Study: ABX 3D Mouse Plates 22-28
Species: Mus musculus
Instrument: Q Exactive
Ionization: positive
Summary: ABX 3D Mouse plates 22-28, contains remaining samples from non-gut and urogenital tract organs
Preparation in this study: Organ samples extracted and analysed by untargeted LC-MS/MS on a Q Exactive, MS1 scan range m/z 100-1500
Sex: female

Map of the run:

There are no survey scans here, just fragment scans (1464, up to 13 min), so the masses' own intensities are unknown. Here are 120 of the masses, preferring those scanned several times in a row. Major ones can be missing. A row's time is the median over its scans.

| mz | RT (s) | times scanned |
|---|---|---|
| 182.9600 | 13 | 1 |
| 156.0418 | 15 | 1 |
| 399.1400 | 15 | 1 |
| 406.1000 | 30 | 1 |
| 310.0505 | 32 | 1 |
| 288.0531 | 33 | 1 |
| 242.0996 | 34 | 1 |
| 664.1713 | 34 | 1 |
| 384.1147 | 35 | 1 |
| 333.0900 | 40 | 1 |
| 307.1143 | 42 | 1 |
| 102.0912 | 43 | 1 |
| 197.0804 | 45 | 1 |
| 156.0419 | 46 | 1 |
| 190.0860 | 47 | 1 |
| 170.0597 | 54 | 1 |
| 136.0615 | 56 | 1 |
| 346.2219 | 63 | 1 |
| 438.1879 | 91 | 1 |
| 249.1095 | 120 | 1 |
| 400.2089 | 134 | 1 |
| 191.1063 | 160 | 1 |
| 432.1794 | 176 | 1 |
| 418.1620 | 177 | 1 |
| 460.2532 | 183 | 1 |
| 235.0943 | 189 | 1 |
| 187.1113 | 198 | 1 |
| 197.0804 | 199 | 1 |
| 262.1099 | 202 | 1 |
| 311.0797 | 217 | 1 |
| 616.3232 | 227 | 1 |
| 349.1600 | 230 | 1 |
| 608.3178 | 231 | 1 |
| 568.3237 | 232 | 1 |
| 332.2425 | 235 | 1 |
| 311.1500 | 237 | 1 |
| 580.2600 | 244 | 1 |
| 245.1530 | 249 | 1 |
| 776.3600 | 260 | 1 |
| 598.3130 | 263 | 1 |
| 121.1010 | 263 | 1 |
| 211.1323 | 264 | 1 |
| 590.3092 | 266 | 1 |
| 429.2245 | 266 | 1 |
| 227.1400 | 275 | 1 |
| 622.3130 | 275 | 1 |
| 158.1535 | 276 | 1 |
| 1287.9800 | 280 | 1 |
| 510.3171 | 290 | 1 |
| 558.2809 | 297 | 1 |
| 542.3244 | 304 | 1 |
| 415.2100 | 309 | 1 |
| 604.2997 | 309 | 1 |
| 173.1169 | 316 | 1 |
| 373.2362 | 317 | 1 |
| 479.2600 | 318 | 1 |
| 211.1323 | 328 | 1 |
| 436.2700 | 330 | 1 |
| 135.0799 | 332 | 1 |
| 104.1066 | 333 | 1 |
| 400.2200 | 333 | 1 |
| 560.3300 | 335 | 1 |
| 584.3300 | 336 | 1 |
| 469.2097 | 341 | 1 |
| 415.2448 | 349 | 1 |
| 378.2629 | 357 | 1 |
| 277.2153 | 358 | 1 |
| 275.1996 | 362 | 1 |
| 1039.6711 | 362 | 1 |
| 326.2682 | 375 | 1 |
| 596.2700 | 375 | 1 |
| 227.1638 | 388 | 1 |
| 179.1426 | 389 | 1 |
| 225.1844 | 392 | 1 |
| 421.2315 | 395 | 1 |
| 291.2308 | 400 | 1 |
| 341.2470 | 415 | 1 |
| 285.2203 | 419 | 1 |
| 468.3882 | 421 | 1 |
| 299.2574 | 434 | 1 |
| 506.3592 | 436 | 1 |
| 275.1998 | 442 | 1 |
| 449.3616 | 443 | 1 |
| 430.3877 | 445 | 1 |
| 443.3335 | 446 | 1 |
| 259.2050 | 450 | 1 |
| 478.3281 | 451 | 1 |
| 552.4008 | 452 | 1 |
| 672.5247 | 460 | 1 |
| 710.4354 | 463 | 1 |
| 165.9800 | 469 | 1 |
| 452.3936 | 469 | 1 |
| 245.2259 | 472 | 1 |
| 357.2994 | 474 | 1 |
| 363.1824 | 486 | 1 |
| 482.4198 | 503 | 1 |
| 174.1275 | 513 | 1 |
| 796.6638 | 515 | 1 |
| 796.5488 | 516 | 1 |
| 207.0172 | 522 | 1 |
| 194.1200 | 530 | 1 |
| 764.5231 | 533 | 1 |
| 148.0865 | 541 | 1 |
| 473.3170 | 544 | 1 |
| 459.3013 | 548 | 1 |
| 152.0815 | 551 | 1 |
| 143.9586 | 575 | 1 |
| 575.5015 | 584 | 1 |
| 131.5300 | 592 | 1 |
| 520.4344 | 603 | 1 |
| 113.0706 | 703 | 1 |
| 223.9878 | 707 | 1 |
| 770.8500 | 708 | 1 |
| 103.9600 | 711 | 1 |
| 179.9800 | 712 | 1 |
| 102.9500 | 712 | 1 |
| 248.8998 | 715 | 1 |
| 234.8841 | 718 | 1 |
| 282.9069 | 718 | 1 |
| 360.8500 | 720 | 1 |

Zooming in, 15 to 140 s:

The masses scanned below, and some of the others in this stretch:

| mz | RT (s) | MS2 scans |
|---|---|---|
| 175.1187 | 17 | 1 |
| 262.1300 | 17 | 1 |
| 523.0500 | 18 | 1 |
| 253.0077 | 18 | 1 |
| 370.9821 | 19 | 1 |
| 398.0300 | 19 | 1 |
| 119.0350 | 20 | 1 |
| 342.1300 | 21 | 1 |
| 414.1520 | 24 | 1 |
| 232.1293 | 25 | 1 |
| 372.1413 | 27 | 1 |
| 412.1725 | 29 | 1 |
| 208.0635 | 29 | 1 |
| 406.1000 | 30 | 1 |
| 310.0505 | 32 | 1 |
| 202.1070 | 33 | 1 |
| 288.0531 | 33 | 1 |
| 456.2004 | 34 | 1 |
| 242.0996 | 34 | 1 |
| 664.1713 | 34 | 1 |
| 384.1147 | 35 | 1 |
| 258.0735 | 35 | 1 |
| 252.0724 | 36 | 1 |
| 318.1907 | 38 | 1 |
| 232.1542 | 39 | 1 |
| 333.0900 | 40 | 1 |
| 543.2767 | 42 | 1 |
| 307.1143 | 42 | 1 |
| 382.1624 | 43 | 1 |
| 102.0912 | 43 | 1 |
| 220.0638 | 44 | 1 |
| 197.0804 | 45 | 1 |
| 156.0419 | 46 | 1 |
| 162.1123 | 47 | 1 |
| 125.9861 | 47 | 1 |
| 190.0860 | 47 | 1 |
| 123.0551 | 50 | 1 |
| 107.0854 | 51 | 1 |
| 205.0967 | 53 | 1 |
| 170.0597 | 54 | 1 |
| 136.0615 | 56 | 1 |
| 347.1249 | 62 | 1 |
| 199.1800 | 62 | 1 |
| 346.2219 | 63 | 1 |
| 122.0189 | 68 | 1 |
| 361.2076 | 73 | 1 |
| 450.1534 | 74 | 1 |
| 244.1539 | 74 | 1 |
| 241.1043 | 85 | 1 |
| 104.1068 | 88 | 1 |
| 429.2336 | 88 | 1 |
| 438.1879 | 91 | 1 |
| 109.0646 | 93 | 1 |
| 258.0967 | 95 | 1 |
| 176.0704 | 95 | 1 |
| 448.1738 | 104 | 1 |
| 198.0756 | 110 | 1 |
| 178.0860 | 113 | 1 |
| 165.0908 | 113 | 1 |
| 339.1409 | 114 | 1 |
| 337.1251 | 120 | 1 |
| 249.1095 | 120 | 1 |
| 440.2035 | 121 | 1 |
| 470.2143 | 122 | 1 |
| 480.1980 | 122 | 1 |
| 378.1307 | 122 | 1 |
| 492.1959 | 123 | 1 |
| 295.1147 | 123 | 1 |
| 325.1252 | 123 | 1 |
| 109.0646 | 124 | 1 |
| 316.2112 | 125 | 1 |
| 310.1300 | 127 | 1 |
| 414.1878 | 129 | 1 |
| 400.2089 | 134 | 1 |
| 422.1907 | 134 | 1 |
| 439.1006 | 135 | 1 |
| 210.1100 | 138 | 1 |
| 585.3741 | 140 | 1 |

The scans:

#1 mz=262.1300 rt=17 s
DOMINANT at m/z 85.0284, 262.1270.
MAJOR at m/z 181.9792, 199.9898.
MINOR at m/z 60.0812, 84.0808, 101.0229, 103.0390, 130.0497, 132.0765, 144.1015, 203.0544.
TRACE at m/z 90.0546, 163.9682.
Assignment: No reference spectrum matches. Formula: undetermined. Fragments with one fitting formula: 144.1015 C7H14NO2+, 130.0497 C5H8NO3+, 103.0390 C4H7O3+, 101.0229 C4H5O3+, 85.0284 C4H5O2+, 84.0808 C5H10N+, 60.0812 C3H10N+.

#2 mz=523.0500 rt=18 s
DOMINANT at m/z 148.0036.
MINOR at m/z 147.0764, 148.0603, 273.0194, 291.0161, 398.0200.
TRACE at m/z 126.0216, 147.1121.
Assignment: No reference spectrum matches. Formula: undetermined. Fragments with one fitting formula: 148.0603 C5H10NO4+, 147.0764 C5H11N2O3+.

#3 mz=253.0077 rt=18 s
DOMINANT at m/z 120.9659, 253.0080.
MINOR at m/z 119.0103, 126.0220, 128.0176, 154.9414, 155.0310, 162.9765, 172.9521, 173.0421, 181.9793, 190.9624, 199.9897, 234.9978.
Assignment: Ion formula C5H11NaO8P+; adduct and structure open.

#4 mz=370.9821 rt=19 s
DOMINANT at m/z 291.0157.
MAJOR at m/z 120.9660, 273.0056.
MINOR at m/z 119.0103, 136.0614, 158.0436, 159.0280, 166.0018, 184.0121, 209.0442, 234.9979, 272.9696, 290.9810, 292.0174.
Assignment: Likely inorganic or metal-containing ion. This scan alone may not settle the call. Confidence 0.70.

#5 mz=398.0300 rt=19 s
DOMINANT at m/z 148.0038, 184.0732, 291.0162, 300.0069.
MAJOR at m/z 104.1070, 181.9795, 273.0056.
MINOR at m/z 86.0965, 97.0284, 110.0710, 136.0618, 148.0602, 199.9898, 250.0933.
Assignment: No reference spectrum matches. Formula: undetermined. Fragments with one fitting formula: 136.0618 C5H6N5+, 110.0710 C5H8N3+, 104.1070 C5H14NO+, 97.0284 C5H5O2+, 86.0965 C5H12N+.

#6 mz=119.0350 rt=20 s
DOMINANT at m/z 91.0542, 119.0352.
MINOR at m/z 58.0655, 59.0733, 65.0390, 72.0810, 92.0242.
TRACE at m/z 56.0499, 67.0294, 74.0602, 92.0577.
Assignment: Ion formula C5H3N4+; adduct and structure open. This ion alone may not settle the call.

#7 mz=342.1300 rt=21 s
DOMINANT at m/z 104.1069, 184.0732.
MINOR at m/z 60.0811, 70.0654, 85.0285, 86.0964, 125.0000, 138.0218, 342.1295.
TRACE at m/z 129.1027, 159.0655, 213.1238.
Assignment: C12H25NO8P+; most likely C12H24NO8P as [M+H]+. No structure assigned. Confidence 0.84.
Chance of each structure: CC(=O)OCC(COP(=O)([O-])OCC[N+](C)(C)C)OC(C)=O as [M+H]+: 48% | CC(=O)OC(C)C(=O)OCCOP(=O)(O)OCC[N+](C)(C)C as [M+H]+: 6% | other: 46%
Peak formulas, by exact mass: 60.0811: C3H10N+ | 70.0654: C4H8N+ | 85.0285: C4H5O2+ | 86.0964: C5H12N+ | 104.1069: C5H14NO+ | 125.0000: C2H6O4P+ | 184.0732: C5H15NO4P+ | 342.1295: C12H25NO8P+ precursor

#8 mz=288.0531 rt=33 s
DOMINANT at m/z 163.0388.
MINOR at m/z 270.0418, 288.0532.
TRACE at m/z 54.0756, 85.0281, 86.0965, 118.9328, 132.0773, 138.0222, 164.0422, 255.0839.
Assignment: Formula only (level 4): C11H13NO6S, [M+H]+.
Peak formulas, by exact mass: 138.0222: C3H8NO3S+ | 163.0388: C9H7O3+ | 270.0418: C11H12NO5S+ (H2O lost) | 288.0532: C11H14NO6S+ precursor

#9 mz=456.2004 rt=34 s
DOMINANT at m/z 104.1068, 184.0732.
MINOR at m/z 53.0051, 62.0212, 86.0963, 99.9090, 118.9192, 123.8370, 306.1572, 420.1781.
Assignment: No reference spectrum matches. Candidate ion formulas, none certain: C25H30NO7+ 0.81. If C25H30NO7+: fragment formulas: 420.1781 C25H26NO5+, 104.1068 C5H14NO+, 86.0963 C5H12N+.

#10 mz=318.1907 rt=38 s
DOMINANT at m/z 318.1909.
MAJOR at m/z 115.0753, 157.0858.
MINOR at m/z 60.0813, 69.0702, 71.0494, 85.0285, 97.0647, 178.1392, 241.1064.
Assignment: Ion formula C15H28NO6+; adduct and structure open. Confidence 0.99.
Peak formulas, by exact mass: 60.0813: C3H10N+ | 69.0702: C5H9+ | 71.0494: C4H7O+ | 85.0285: C4H5O2+ | 97.0647: C6H9O+ | 115.0753: C6H11O2+ | 157.0858: C8H13O3+ | 241.1064: C12H17O5+ | 318.1909: C15H28NO6+ precursor

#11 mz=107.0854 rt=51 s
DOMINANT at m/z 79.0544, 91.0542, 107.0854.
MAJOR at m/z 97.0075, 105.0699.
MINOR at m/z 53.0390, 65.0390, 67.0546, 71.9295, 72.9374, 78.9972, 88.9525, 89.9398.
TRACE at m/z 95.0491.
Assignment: Ion formula C8H11+; adduct and structure open. Confidence 1.00.
Chance of each structure for C8H12O [M+H-H2O]+: 2,5-dimethylcyclohexa-2,4-dien-1-ol, CC1=CC=C(C)C(O)C1: 7% | 1,5-dimethylcyclohexa-2,4-dien-1-ol, CC1=CC=CC(C)(O)C1: 6% | 1,4-dimethylcyclohexa-2,4-dien-1-ol, CC1=CCC(C)(O)C=C1: 5% | other: 82%
Peak formulas, by exact mass: 53.0390: C4H5+ (C4H6 lost) | 65.0390: C5H5+ (C3H6 lost) | 67.0546: C5H7+ (C3H4 lost) | 79.0544: C6H7+ (C2H4 lost) | 91.0542: C7H7+ (CH4 lost) | 107.0854: C8H11+ precursor

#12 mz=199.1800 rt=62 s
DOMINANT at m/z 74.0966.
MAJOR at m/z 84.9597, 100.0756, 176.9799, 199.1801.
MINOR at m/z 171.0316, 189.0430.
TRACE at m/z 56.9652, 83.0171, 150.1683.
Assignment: Ion formula probably C11H23N2O+. This spectrum alone may not be enough to confirm it. Confidence 0.84.
Chance of each structure for C11H22N2O [M+H]+: 3-cyclohexyl-1,1-diethylurea, CCN(CC)C(=O)NC1CCCCC1: 15% | other: 85%
Peak formulas, by exact mass: 74.0966: C4H12N+ | 100.0756: C5H10NO+ (C6H13N lost) | 199.1801: C11H23N2O+ precursor

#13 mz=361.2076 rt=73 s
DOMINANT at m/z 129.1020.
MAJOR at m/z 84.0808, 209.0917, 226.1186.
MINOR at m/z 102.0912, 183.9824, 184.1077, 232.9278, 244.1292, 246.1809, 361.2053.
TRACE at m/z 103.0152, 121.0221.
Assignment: [M+H]+ of C15H28N4O6; a weak lead is Asp-Lys-Val, CC(C)C(NC(=O)C(CCCCN)NC(=O)C(N)CC(=O)O)C(=O)O or something close to it. Confidence 0.58.
Peak formulas, by exact mass: 84.0808: C5H10N+ | 102.0912: C5H12NO+ | 129.1020: C6H13N2O+ | 184.1077: C8H14N3O2+ | 226.1186: C10H16N3O3+ | 244.1292: C10H18N3O4+ | 246.1809: C11H24N3O3+ | 361.2053: C15H29N4O6+ precursor

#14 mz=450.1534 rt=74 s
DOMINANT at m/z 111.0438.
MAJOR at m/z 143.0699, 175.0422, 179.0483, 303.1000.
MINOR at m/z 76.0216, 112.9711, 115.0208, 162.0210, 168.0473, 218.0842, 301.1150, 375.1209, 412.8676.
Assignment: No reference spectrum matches. Candidate ion formulas, none certain: C17H28N3O9S+ 0.30. Fragments with one fitting formula: 143.0699 C7H11O3+, 111.0438 C6H7O2+.

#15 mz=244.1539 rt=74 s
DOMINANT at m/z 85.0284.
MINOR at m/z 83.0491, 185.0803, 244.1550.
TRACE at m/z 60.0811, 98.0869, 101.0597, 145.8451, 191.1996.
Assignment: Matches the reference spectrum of CAR 5:1: C12H22NO4, ion [M]+. Double-bond position and branching are not determined.
Peak formulas, by exact mass: 60.0811: C3H10N+ | 83.0491: C5H7O+ | 85.0284: C4H5O2+ | 101.0597: C5H9O2+ | 185.0803: C9H13O4+ (C3H9N lost) | 244.1550: C12H22NO4+ precursor

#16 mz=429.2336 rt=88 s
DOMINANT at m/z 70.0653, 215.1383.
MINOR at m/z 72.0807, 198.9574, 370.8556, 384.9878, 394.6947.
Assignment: C19H33N4O7+; most likely C19H32N4O7 as [M+H]+. No structure assigned. Confidence 0.98.
Chance of each structure for C19H32N4O7 [M+H]+: CC(C)C(N)C(=O)NC(CC(=O)O)C(=O)N1CCCC1C(=O)NC(C(=O)O)C(C)C (in silico): 22% | other: 78%
Peak formulas, by exact mass: 70.0653: C4H8N+ | 72.0807: C4H10N+ | 215.1383: C10H19N2O3+

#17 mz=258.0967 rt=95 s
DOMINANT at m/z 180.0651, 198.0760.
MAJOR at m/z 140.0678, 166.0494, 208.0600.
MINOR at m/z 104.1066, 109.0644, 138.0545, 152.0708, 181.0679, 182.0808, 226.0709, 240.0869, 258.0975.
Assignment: Ion formula C11H16NO6+; adduct and structure open. Confidence 1.00.
Peak formulas, by exact mass: 109.0644: C7H9O+ | 138.0545: C7H8NO2+ | 152.0708: C8H10NO2+ | 166.0494: C8H8NO3+ (C3H8O3 lost) | 180.0651: C9H10NO3+ (C2H6O3 lost) | 182.0808: C9H12NO3+ (C2H4O3 lost) | 198.0760: C9H12NO4+ (C2H4O2 lost) | 208.0600: C10H10NO4+ | 226.0709: C10H12NO5+ (CH4O lost) | 240.0869: C11H14NO5+ (H2O lost) | 258.0975: C11H16NO6+ precursor

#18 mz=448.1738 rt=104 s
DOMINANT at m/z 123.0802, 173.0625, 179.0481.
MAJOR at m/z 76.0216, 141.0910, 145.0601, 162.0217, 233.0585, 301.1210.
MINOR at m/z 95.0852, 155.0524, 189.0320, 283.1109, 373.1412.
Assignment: Ion formula C18H30N3O8S+; adduct and structure open. Confidence 0.99.
Peak formulas, by exact mass: 76.0216: C2H6NS+ | 95.0852: C7H11+ | 123.0802: C8H11O+ | 141.0910: C8H13O2+ | 145.0601: C5H9N2O3+ | 155.0524: C8H11OS+ | 162.0217: C5H8NO3S+ | 173.0625: C8H13O2S+ | 189.0320: C6H9N2O3S+ | 283.1109: C13H19N2O3S+ | 301.1210: C13H21N2O4S+ | 373.1412: C16H25N2O6S+ (C2H5NO2 lost)

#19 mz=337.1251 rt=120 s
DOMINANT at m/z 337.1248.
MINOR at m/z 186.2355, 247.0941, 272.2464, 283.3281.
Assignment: Ion formula probably C15H22NaO7+.

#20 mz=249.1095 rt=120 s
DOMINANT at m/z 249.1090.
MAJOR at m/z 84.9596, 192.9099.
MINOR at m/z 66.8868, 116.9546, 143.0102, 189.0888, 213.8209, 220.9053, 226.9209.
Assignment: Likely inorganic or metal-containing ion. Confidence 0.80.

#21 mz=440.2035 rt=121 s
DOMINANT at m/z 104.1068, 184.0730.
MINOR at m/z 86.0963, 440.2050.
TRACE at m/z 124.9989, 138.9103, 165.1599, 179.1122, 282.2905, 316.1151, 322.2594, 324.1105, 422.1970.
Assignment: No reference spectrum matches. Candidate ion formulas, none certain: C23H31NNaO6+ 0.34. Fragments with one fitting formula: 104.1068 C5H14NO+, 86.0963 C5H12N+.

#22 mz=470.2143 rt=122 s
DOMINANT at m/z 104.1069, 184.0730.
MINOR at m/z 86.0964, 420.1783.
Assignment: C19H37NO10P+; most likely C19H36NO10P as [M+H]+. No structure assigned. Confidence 0.84.
Peak formulas, by exact mass: 86.0964: C5H12N+ | 104.1069: C5H14NO+ | 184.0730: C5H15NO4P+ | 420.1783: C18H31NO8P+

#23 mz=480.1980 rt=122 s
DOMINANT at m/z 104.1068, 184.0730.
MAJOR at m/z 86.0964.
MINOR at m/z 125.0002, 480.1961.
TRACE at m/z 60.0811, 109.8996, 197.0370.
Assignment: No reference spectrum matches. Candidate ion formulas, none certain: C25H31NNaO7+ 0.64. If right, neutral C25H31NO7, [M+Na]+. If C25H31NNaO7+: assigned ions: 104.1068 C5H14NO+, 86.0964 C5H12N+, 60.0811 C3H10N+.

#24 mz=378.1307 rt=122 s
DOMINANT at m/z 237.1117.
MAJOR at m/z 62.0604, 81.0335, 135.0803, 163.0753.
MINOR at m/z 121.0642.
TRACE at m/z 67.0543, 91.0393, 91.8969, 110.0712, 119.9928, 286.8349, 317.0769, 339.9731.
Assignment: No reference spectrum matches. Candidate ion formulas, none certain: C15H25NO8P+ 0.20; C20H21NNaO5+ 0.17. Precursor loses C2H8NO4P to 237.1117. Fragments with one fitting formula: 135.0803 C9H11O+, 81.0335 C5H5O+, 62.0604 C2H8NO+.

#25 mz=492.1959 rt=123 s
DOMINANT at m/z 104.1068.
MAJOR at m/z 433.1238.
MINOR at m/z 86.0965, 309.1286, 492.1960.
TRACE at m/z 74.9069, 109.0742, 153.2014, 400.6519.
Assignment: Comes out with scan 22, and the two masses fit one molecule, C19H36NO10P, as [M+H]+ there and [M+Na]+ here. So this ion is probably C19H36NNaO10P+.
Peak formulas, by exact mass: 86.0965: C5H12N+ | 104.1068: C5H14NO+ | 433.1238: C16H27NaO10P+ (C3H9N lost) | 492.1960: C19H36NNaO10P+ precursor

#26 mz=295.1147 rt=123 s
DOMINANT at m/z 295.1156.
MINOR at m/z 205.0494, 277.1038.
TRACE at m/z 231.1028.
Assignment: Ion formula probably C13H20NaO6+. Confidence 0.84.
Peak formulas, by exact mass: 277.1038: C13H18NaO5+ (H2O lost) | 295.1156: C13H20NaO6+ precursor

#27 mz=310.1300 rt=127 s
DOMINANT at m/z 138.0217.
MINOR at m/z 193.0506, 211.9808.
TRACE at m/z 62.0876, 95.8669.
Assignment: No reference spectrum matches. Formula: undetermined.

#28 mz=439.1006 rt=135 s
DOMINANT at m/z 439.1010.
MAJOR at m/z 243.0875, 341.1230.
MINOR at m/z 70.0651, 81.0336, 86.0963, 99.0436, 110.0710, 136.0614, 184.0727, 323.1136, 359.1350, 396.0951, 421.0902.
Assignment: C17H20N4O8P+; most likely C17H19N4O8P as [M+H]+. No structure assigned. Confidence 0.90.
Chance of each structure: Cc1cc2nc3c(O)nc(=O)nc-3n(CC(O)C(O)C3COP(=O)(O)O3)c2cc1C as [M+H]+: 17% | flavin mononucleotide, Cc1cc2nc3c(O)nc(=O)nc-3n(CC(O)C(O)C(O)COP(=O)(O)O)c2cc1C as [M+H-H2O]+: 4% | other: 79%
Peak formulas, by exact mass: 70.0651: C4H8N+ | 81.0336: C5H5O+ | 86.0963: C5H12N+ | 99.0436: C5H7O2+ | 110.0710: C5H8N3+ | 243.0875: C12H11N4O2+ | 341.1230: C17H17N4O4+ (H3PO4 lost) | 359.1350: C17H19N4O5+ (HPO3 lost) | 396.0951: C16H19N3O7P+ (HNCO lost) | 421.0902: C17H18N4O7P+ (H2O lost) | 439.1010: C17H20N4O8P+ precursor

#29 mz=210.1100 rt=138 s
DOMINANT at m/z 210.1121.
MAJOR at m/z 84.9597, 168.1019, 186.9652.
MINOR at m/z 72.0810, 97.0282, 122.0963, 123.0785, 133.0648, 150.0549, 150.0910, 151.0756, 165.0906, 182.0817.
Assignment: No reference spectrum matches. Formula: undetermined. Fragments with one fitting formula: 168.1019 C9H14NO2+, 72.0810 C4H10N+.

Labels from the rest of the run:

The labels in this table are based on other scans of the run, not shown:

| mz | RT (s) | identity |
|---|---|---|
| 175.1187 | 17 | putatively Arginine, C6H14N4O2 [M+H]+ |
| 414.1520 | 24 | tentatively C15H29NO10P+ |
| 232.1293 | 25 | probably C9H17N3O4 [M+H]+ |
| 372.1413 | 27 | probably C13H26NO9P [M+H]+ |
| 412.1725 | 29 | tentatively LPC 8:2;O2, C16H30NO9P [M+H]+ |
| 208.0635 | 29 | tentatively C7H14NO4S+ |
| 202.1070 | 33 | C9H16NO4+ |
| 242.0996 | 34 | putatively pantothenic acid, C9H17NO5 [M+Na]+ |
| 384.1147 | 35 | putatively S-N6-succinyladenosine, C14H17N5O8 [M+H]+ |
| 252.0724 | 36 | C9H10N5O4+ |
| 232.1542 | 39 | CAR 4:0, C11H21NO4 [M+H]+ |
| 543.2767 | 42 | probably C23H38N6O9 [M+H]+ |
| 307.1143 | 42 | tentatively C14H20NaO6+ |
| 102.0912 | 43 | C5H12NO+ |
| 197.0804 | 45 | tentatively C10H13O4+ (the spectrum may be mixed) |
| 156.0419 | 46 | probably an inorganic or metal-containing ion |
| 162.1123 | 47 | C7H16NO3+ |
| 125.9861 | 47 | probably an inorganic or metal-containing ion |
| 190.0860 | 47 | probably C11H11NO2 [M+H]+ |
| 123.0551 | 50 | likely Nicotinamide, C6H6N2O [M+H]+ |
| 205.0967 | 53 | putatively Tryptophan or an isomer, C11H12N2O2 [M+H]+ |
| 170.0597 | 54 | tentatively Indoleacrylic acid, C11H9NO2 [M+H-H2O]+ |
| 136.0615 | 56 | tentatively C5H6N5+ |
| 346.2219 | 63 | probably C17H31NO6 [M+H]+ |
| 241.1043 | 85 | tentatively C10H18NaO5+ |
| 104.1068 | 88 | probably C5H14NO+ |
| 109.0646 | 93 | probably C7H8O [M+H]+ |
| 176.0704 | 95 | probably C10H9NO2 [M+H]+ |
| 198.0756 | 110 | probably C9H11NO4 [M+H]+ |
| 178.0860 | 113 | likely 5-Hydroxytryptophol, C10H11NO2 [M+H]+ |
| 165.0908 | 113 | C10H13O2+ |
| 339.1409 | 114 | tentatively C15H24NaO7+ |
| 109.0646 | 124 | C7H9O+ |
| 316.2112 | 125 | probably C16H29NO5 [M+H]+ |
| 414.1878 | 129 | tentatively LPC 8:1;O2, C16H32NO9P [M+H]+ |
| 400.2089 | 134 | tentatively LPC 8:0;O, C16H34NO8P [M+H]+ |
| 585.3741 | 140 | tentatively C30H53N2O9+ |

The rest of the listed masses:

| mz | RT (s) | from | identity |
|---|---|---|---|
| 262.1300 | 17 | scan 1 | unassigned |
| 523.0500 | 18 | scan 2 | unassigned |
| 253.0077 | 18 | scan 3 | probably C5H11NaO8P+ |
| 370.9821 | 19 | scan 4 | probably an inorganic or metal-containing ion |
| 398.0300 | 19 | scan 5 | unassigned |
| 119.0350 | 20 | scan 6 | probably C5H3N4+ |
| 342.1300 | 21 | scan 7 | probably C12H24NO8P [M+H]+ |
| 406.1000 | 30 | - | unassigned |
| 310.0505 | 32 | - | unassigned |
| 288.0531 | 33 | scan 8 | probably C11H13NO6S [M+H]+ |
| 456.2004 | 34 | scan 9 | unassigned |
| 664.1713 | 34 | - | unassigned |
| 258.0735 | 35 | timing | probably [M+K]+ of the molecule that gives 242.0996 (putatively pantothenic acid) |
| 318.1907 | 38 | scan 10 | C15H28NO6+ |
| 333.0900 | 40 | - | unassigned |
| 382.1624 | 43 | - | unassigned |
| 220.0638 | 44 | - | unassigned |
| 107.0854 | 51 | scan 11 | C8H11+ |
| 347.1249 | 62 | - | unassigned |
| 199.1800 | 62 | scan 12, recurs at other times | tentatively C11H23N2O+ (perhaps background, or a peak's tail) |
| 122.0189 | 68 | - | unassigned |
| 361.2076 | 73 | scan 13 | tentatively Asp-Lys-Val or an isomer, C15H28N4O6 [M+H]+ |
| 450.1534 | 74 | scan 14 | unassigned |
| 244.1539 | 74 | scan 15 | putatively CAR 5:1, C12H22NO4 [M]+ |
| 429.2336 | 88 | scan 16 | probably C19H32N4O7 [M+H]+ |
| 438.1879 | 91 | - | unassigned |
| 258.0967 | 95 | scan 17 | C11H16NO6+ |
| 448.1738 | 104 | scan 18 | C18H30N3O8S+ |
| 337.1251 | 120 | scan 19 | tentatively C15H22NaO7+ |
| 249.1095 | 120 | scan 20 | probably an inorganic or metal-containing ion |
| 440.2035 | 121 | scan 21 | unassigned |
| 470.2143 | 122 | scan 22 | probably C19H36NO10P [M+H]+ |
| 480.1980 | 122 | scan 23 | unassigned |
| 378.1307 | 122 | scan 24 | unassigned |
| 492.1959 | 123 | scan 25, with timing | probably [M+Na]+ of the molecule that gives 470.2143 (C19H36NO10P) |
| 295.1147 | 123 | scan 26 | tentatively C13H20NaO6+ |
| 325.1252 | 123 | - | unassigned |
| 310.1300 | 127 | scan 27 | unassigned |
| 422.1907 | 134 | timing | probably [M+Na]+ of the molecule that gives 400.2089 (tentatively LPC 8:0;O) |
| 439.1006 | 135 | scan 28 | probably C17H19N4O8P [M+H]+ |
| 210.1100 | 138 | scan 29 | unassigned |

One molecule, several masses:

- At 34 s, 2 masses probably come from one molecule, putatively pantothenic acid (C9H17NO5): 242.0996 [M+Na]+ and 258.0735 [M+K]+.
- At 122 s, 2 masses probably come from one molecule, C19H36NO10P: 470.2143 [M+H]+ and 492.1959 [M+Na]+.
- At 134 s, 2 masses probably come from one molecule, tentatively LPC 8:0;O (C16H34NO8P): 400.2089 [M+H]+ and 422.1907 [M+Na]+.